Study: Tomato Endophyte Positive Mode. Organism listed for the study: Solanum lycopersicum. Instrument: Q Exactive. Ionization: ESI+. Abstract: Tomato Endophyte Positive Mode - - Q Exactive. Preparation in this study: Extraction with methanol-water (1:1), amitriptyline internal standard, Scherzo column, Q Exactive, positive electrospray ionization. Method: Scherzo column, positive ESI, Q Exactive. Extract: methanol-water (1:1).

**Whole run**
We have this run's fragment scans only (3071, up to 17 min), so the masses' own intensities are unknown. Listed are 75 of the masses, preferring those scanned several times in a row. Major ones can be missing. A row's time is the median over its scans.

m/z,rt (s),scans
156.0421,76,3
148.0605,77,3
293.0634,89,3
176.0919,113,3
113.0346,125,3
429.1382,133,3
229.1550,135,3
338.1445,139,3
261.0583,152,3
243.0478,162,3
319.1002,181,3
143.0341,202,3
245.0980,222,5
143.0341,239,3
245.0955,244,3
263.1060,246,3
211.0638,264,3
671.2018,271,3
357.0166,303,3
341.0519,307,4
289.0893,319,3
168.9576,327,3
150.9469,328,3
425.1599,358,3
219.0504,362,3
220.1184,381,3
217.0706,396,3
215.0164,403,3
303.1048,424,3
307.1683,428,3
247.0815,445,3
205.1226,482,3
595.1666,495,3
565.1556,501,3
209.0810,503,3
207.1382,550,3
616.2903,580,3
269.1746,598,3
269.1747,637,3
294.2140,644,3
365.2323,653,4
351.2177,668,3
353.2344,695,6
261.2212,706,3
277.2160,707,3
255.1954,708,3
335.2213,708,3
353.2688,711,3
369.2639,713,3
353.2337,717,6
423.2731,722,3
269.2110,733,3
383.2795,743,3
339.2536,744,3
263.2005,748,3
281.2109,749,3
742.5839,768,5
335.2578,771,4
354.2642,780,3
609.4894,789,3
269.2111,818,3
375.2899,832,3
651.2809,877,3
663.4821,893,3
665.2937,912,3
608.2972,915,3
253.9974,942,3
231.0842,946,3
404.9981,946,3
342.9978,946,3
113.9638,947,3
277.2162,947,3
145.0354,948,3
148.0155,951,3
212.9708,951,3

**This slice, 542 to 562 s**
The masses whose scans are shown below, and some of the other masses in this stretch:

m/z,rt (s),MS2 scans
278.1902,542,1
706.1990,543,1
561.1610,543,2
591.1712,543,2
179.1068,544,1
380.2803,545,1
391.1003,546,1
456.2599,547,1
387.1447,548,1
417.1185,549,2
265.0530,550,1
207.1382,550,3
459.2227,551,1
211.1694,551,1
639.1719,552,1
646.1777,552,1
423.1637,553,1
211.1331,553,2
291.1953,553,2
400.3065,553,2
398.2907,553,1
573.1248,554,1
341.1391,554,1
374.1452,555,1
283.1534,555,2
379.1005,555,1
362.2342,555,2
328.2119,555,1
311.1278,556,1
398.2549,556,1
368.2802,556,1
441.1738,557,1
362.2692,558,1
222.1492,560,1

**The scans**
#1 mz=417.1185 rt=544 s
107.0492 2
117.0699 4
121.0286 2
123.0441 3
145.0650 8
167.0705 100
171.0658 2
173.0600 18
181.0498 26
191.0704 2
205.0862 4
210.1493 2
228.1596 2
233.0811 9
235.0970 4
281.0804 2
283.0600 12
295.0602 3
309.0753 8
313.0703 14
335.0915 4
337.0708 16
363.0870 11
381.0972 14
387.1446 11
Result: [M+H]+ of C21H20O9; a weak lead is CC1OC(c2c(O)cc3oc(-c4ccc(O)cc4)cc(=O)c3c2O)C(O)C(O)C1O or something close to it.
Candidates for C21H20O9 [M+H]+, with the chance of each: CC1OC(c2c(O)cc3oc(-c4ccc(O)cc4)cc(=O)c3c2O)C(O)C(O)C1O, p=35%; not listed, p=65%
Assigned peaks: 145.0650 = C10H9O+; 167.0705 = C9H11O3+; 173.0600 = C11H9O2+; 181.0498 = C9H9O4+; 233.0811 = C13H13O4+ (loss of C8H8O5); 283.0600 = C16H11O5+ (loss of C5H10O4); 309.0753 = C18H13O5+ (loss of C3H8O4); 313.0703 = C17H13O6+ (loss of C4H8O3); 337.0708 = C19H13O6+; 363.0870 = C21H15O6+ (loss of 3 H2O); 381.0972 = C21H17O7+ (loss of 2 H2O)

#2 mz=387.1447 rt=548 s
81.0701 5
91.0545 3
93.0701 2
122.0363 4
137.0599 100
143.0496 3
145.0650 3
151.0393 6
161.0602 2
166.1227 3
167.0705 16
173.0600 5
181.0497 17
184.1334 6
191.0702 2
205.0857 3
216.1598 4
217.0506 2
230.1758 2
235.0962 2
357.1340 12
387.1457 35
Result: The ion is C21H23O7+.
Assigned peaks: 81.0701 = C6H9+; 137.0599 = C8H9O2+; 151.0393 = C8H7O3+; 167.0705 = C9H11O3+; 173.0600 = C11H9O2+; 181.0497 = C9H9O4+; 357.1340 = C20H21O6+ (loss of CH2O); 387.1457 = precursor

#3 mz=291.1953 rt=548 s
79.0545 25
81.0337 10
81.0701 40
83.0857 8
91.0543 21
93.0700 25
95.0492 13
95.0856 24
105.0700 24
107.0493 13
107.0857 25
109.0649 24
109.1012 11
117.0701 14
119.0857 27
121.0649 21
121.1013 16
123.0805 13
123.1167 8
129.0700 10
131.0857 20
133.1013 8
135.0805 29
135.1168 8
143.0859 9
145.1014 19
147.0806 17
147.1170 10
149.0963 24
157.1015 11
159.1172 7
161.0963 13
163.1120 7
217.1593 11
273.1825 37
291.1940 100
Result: Fragments with one fitting formula: 163.1120 C11H15O+, 159.1172 C12H15+, 157.1015 C12H13+, 149.0963 C10H13O+, 147.1170 C11H15+, 145.1014 C11H13+, 143.0859 C11H11+, 135.1168 C10H15+, 133.1013 C10H13+, 131.0857 C10H11+, 129.0700 C10H9+, 123.1167 C9H15+, 123.0805 C8H11O+, 121.0649 C8H9O+, 119.0857 C9H11+, 117.0701 C9H9+, 109.1012 C8H13+, 109.0649 C7H9O+, 107.0857 C8H11+, 107.0493 C7H7O+, 105.0700 C8H9+, 95.0856 C7H11+, 95.0492 C6H7O+, 93.0700 C7H9+, 91.0543 C7H7+, 83.0857 C6H11+, 81.0701 C6H9+, 81.0337 C5H5O+, 79.0545 C6H7+. Possible markers: 91.0543 (benzyl or tropylium).

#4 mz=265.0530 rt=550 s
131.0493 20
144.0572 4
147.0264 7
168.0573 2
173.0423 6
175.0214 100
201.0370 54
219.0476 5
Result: C13H13O4S+; most likely C13H12O4S as [M+H]+. No structure assigned. Likely class: Naphthalenes.
Assigned peaks: 131.0493 = C9H7O+ (loss of C4H6O3S); 147.0264 = C9H7S+ (loss of C4H6O4); 173.0423 = C11H9S+ (loss of C2H4O4); 175.0214 = C10H7OS+ (loss of C3H6O3); 201.0370 = C12H9OS+ (loss of CH2O2 + H2O); 219.0476 = C12H11O2S+ (loss of CH2O2)

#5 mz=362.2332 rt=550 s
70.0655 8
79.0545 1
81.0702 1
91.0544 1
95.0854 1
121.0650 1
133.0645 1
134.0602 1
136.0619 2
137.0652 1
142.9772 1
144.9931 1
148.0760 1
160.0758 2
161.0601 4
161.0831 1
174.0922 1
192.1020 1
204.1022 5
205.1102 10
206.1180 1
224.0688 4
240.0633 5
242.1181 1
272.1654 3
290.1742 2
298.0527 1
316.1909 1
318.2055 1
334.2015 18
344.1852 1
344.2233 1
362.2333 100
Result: Ion formula probably C21H32NO4+.
Assigned peaks: 70.0655 = C4H8N+; 81.0702 = C6H9+; 121.0650 = C8H9O+; 133.0645 = C9H9O+; 134.0602 = C8H8NO+; 148.0760 = C9H10NO+; 160.0758 = C10H10NO+; 161.0601 = C10H9O2+; 174.0922 = C11H12NO+ (loss of C10H20O3); 192.1020 = C11H14NO2+ (loss of C10H18O2); 204.1022 = C12H14NO2+ (loss of C9H18O2); 205.1102 = C12H15NO2+•; 206.1180 = C12H16NO2+ (loss of C9H16O2); 272.1654 = C17H22NO2+ (loss of C4H10O2); 290.1742 = C17H24NO3+ (loss of C4H8O); 316.1909 = C19H26NO3+ (loss of C2H6O); 318.2055 = C19H28NO3+ (loss of C2H4O); 334.2015 = C19H28NO4+ (loss of C2H4); 344.2233 = C21H30NO3+ (loss of H2O); 362.2333 = precursor

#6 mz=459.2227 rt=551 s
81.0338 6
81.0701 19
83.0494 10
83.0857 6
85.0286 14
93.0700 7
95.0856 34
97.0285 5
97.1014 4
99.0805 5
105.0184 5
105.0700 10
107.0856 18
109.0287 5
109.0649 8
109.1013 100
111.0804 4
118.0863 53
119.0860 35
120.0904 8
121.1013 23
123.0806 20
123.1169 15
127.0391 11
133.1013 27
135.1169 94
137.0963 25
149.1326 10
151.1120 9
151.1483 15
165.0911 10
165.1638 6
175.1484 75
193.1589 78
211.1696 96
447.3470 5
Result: C22H35O10+; most likely C22H34O10 as [M+H]+. No structure assigned.
Candidates for C22H34O10 [M+H]+, with the chance of each: CC1=CC(=O)CC(C)(C)C1CCC(C)OC1OC(COC(=O)CC(=O)O)C(O)C(O)C1O, p=51%; not listed, p=49%
Assigned peaks: 81.0338 = C5H5O+; 81.0701 = C6H9+; 83.0494 = C5H7O+; 83.0857 = C6H11+; 85.0286 = C4H5O2+; 93.0700 = C7H9+; 95.0856 = C7H11+; 97.0285 = C5H5O2+; 97.1014 = C7H13+; 99.0805 = C6H11O+; 105.0184 = C3H5O4+; 105.0700 = C8H9+; 107.0856 = C8H11+; 109.0287 = C6H5O2+; 109.0649 = C7H9O+; 109.1013 = C8H13+; 111.0804 = C7H11O+; 119.0860 = C9H11+; 123.0806 = C8H11O+; 123.1169 = C9H15+; 127.0391 = C6H7O3+; 133.1013 = C10H13+; 135.1169 = C10H15+; 137.0963 = C9H13O+; 149.1326 = C11H17+; 151.1120 = C10H15O+; 151.1483 = C11H19+; 165.0911 = C10H13O2+; 165.1638 = C12H21+; 175.1484 = C13H19+; 193.1589 = C13H21O+; 211.1696 = C13H23O2+

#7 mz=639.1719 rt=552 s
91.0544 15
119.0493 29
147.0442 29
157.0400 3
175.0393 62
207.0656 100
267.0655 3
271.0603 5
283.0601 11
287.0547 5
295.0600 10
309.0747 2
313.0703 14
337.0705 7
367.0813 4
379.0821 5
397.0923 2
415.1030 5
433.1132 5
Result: C32H31O14+; most likely C32H30O14 as [M+H]+. No structure assigned.
Candidates for C32H30O14 [M+H]+, with the chance of each: COc1cc(C=CC(=O)OC2C(c3c(O)cc4oc(-c5ccc(O)cc5)cc(=O)c4c3O)OC(CO)C(O)C2O)cc(OC)c1O, p=44%; COc1cc(C=CC(=O)Oc2cc3oc(-c4ccc(O)cc4)cc(=O)c3c(O)c2C2OC(CO)C(O)C(O)C2O)cc(OC)c1O, p=4%; not listed, p=52%
Assigned peaks: 91.0544 = C7H7+; 119.0493 = C8H7O+; 147.0442 = C9H7O2+; 175.0393 = C10H7O3+; 207.0656 = C11H11O4+; 271.0603 = C15H11O5+; 283.0601 = C16H11O5+; 287.0547 = C15H11O6+; 295.0600 = C17H11O5+; 313.0703 = C17H13O6+; 337.0705 = C19H13O6+; 379.0821 = C21H15O7+; 415.1030 = C21H19O9+; 433.1132 = C21H21O10+

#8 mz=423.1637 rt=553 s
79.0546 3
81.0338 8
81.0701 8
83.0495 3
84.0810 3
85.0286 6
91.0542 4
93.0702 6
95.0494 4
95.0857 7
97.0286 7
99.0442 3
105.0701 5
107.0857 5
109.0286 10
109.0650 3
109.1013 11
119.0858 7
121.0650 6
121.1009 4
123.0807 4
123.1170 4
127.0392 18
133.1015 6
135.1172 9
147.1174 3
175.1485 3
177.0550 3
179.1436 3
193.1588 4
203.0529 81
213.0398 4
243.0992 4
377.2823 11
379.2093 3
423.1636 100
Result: C19H28NaO9+; most likely C19H28O9 as [M+Na]+. No structure assigned.
Assigned peaks: 81.0338 = C5H5O+; 81.0701 = C6H9+; 85.0286 = C4H5O2+; 91.0542 = C7H7+; 93.0702 = C7H9+; 95.0494 = C6H7O+; 95.0857 = C7H11+; 97.0286 = C5H5O2+; 99.0442 = C5H7O2+; 105.0701 = C8H9+; 107.0857 = C8H11+; 109.0286 = C6H5O2+; 109.1013 = C8H13+; 119.0858 = C9H11+; 121.0650 = C8H9O+; 123.0807 = C8H11O+; 123.1170 = C9H15+; 127.0392 = C6H7O3+; 133.1015 = C10H13+; 135.1172 = C10H15+; 175.1485 = C13H19+; 193.1588 = C13H21O+; 203.0529 = C6H12NaO6+; 213.0398 = C9H9O6+; 243.0992 = C13H16NaO3+ (loss of C6H12O6); 423.1636 = precursor

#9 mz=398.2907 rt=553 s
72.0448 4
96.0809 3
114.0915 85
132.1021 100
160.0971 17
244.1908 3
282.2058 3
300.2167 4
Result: The ion is C22H40NO5+. This scan alone may not settle the call.
Assigned peaks: 114.0915 = C6H12NO+; 132.1021 = C6H14NO2+; 160.0971 = C7H14NO3+

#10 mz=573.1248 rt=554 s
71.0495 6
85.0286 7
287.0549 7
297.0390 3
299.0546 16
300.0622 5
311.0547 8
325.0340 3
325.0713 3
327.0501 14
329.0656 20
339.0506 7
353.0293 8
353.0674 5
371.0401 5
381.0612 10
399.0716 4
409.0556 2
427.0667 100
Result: C27H25O14+; most likely C27H24O14 as [M+H]+. No structure assigned.
Assigned peaks: 71.0495 = C4H7O+; 85.0286 = C4H5O2+; 287.0549 = C15H11O6+; 299.0546 = C16H11O6+; 311.0547 = C17H11O6+; 327.0501 = C17H11O7+; 329.0656 = C17H13O7+; 339.0506 = C18H11O7+; 353.0674 = C19H13O7+; 371.0401 = C18H11O9+; 381.0612 = C20H13O8+ (loss of C7H12O6); 427.0667 = C21H15O10+ (loss of C6H10O4)

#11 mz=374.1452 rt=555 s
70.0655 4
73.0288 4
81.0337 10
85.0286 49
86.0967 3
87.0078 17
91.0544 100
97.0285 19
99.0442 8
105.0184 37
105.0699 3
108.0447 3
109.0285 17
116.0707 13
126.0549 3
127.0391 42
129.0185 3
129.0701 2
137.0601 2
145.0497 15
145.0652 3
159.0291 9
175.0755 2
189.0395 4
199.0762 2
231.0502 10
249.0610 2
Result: The ion is C16H24NO9+. Likely class: Organooxygen compounds.
Assigned peaks: 73.0288 = C3H5O2+; 81.0337 = C5H5O+; 85.0286 = C4H5O2+; 87.0078 = C3H3O3+; 91.0544 = C7H7+; 97.0285 = C5H5O2+; 99.0442 = C5H7O2+; 105.0184 = C3H5O4+; 109.0285 = C6H5O2+; 127.0391 = C6H7O3+; 145.0497 = C6H9O4+; 159.0291 = C6H7O5+; 231.0502 = C9H11O7+ (loss of C7H13NO2)

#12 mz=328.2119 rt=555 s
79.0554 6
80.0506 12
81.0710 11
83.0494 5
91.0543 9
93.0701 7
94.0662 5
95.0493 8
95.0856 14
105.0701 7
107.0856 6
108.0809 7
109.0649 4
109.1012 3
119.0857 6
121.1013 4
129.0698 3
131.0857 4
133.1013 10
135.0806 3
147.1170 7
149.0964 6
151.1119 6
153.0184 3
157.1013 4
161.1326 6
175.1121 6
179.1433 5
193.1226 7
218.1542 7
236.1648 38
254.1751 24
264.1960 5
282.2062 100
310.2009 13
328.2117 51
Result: The ion is C17H30NO5+.
Assigned peaks: 83.0494 = C5H7O+; 91.0543 = C7H7+; 93.0701 = C7H9+; 94.0662 = C6H8N+; 95.0493 = C6H7O+; 95.0856 = C7H11+; 105.0701 = C8H9+; 107.0856 = C8H11+; 108.0809 = C7H10N+; 119.0857 = C9H11+; 131.0857 = C10H11+; 133.1013 = C10H13+ (loss of C7H17NO5); 147.1170 = C11H15+ (loss of C6H15NO5); 149.0964 = C10H13O+ (loss of C7H17NO4); 151.1119 = C10H15O+ (loss of C7H15NO4); 161.1326 = C12H17+ (loss of C5H13NO5); 175.1121 = C12H15O+; 179.1433 = C12H19O+ (loss of C5H11NO4); 193.1226 = C12H17O2+ (loss of C5H13NO3); 218.1542 = C14H20NO+; 236.1648 = C14H22NO2+ (loss of C3H8O3); 254.1751 = C14H24NO3+ (loss of C3H6O2); 264.1960 = C16H26NO2+ (loss of CH2O2 + H2O); 282.2062 = C16H28NO3+ (loss of CH2O2); 310.2009 = C17H28NO4+ (loss of H2O); 328.2117 = precursor

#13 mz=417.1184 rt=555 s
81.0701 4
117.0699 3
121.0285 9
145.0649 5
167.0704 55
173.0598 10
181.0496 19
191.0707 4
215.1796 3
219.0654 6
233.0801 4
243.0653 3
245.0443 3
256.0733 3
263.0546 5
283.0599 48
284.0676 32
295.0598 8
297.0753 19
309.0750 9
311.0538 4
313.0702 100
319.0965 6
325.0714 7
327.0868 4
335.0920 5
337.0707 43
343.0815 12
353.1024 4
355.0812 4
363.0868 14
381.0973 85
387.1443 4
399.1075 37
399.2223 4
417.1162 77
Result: The ion is C21H21O9+. Likely class: Flavonoids.
Assigned peaks: 121.0285 = C7H5O2+; 145.0649 = C10H9O+; 167.0704 = C9H11O3+; 173.0598 = C11H9O2+; 181.0496 = C9H9O4+; 191.0707 = C11H11O3+; 219.0654 = C12H11O4+ (loss of C9H10O5); 263.0546 = C13H11O6+ (loss of C8H10O3); 283.0599 = C16H11O5+ (loss of C5H10O4); 284.0676 = C16H12O5+•; 295.0598 = C17H11O5+ (loss of C4H10O4); 297.0753 = C17H13O5+ (loss of C4H8O4); 309.0750 = C18H13O5+ (loss of C3H8O4); 313.0702 = C17H13O6+ (loss of C4H8O3); 319.0965 = C20H15O4+; 325.0714 = C18H13O6+ (loss of C3H8O3); 335.0920 = C20H15O5+; 337.0707 = C19H13O6+; 343.0815 = C18H15O7+ (loss of C3H6O2); 355.0812 = C19H15O7+ (loss of C2H6O2); 363.0868 = C21H15O6+ (loss of 3 H2O); 381.0973 = C21H17O7+ (loss of 2 H2O); 399.1075 = C21H19O8+ (loss of H2O); 417.1162 = precursor

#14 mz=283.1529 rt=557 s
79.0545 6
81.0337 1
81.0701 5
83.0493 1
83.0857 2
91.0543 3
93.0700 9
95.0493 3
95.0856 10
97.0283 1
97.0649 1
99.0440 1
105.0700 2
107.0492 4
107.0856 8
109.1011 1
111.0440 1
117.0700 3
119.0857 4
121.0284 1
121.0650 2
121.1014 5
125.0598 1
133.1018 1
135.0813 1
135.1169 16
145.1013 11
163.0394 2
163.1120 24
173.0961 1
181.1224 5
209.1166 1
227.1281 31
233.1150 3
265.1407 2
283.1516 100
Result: Formula candidates: C15H23O5+, score 0.72. Under C15H23O5+: assigned product ions: 227.1281 C12H19O4+, 181.1224 C11H17O2+, 163.1120 C11H15O+, 145.1013 C11H13+, 135.1169 C10H15+, 135.0813 C9H11O+, 121.0650 C8H9O+, 121.0284 C7H5O2+, 119.0857 C9H11+, 117.0700 C9H9+, 107.0856 C8H11+, 107.0492 C7H7O+, 105.0700 C8H9+, 97.0649 C6H9O+, 95.0856 C7H11+, 95.0493 C6H7O+, 93.0700 C7H9+, 91.0543 C7H7+, 83.0857 C6H11+, 81.0701 C6H9+, 79.0545 C6H7+. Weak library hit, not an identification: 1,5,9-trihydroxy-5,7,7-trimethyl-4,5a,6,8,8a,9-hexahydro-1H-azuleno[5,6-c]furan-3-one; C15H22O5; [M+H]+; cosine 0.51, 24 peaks. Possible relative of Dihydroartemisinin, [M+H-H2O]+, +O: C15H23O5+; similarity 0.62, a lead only.

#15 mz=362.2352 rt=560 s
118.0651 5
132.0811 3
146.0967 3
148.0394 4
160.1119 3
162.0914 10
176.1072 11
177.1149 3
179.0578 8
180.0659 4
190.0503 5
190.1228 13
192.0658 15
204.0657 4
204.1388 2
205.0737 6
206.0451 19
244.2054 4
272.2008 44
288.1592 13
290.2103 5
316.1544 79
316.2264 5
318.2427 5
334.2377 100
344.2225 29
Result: Ion formula probably C21H32NO4+.
Assigned peaks: 118.0651 = C8H8N+; 162.0914 = C10H12NO+; 176.1072 = C11H14NO+ (loss of C10H18O3); 180.0659 = C9H10NO3+ (loss of C12H22O); 190.0503 = C10H8NO3+ (loss of C11H24O); 190.1228 = C12H16NO+ (loss of C9H16O3); 192.0658 = C10H10NO3+ (loss of C11H22O); 204.0657 = C11H10NO3+ (loss of C10H22O); 206.0451 = C10H8NO4+ (loss of C11H24); 244.2054 = C17H26N+ (loss of C4H6O4); 272.2008 = C18H26NO+ (loss of C3H6O3); 288.1592 = C17H22NO3+ (loss of C4H10O); 316.2264 = C20H30NO2+ (loss of CH2O2); 318.2427 = C20H32NO2+ (loss of CO2); 334.2377 = C20H32NO3+ (loss of CO); 344.2225 = C21H30NO3+ (loss of H2O)

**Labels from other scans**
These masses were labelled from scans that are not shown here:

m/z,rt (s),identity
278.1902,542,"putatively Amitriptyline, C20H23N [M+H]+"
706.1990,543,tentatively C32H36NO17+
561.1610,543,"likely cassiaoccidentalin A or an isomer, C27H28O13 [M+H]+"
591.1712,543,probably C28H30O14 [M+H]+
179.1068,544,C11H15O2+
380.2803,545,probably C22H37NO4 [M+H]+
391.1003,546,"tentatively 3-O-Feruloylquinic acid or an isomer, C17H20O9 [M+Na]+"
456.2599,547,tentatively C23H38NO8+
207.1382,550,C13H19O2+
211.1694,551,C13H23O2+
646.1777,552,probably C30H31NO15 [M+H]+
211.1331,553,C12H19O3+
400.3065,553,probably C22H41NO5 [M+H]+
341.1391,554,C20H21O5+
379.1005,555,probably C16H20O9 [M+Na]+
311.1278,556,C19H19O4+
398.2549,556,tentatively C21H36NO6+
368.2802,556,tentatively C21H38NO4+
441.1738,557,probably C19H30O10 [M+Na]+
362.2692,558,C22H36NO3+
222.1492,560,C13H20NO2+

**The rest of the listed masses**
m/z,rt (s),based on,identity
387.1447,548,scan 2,C21H23O7+
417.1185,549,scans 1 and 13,"tentatively CC1OC(c2c(O)cc3oc(-c4ccc(O)cc4)cc(=O)c3c2O)C(O)C(O)C1O or an isomer, C21H20O9 [M+H]+"
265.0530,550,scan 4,probably C13H12O4S [M+H]+
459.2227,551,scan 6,probably C22H34O10 [M+H]+
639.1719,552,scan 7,probably C32H30O14 [M+H]+
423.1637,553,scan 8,probably C19H28O9 [M+Na]+
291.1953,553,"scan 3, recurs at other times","unknown (perhaps background, or a peak's tail)"
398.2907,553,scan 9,probably C22H40NO5+
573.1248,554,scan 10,probably C27H24O14 [M+H]+
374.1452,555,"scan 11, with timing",probably [M+NH4]+ of the molecule that gives 379.1005 (C16H20O9)
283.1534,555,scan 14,unknown
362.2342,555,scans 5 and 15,tentatively C21H32NO4+
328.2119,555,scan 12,C17H30NO5+

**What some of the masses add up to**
- At 555 s, 2 masses probably come from one molecule, C16H20O9: 379.1005 [M+Na]+ and 374.1452 [M+NH4]+.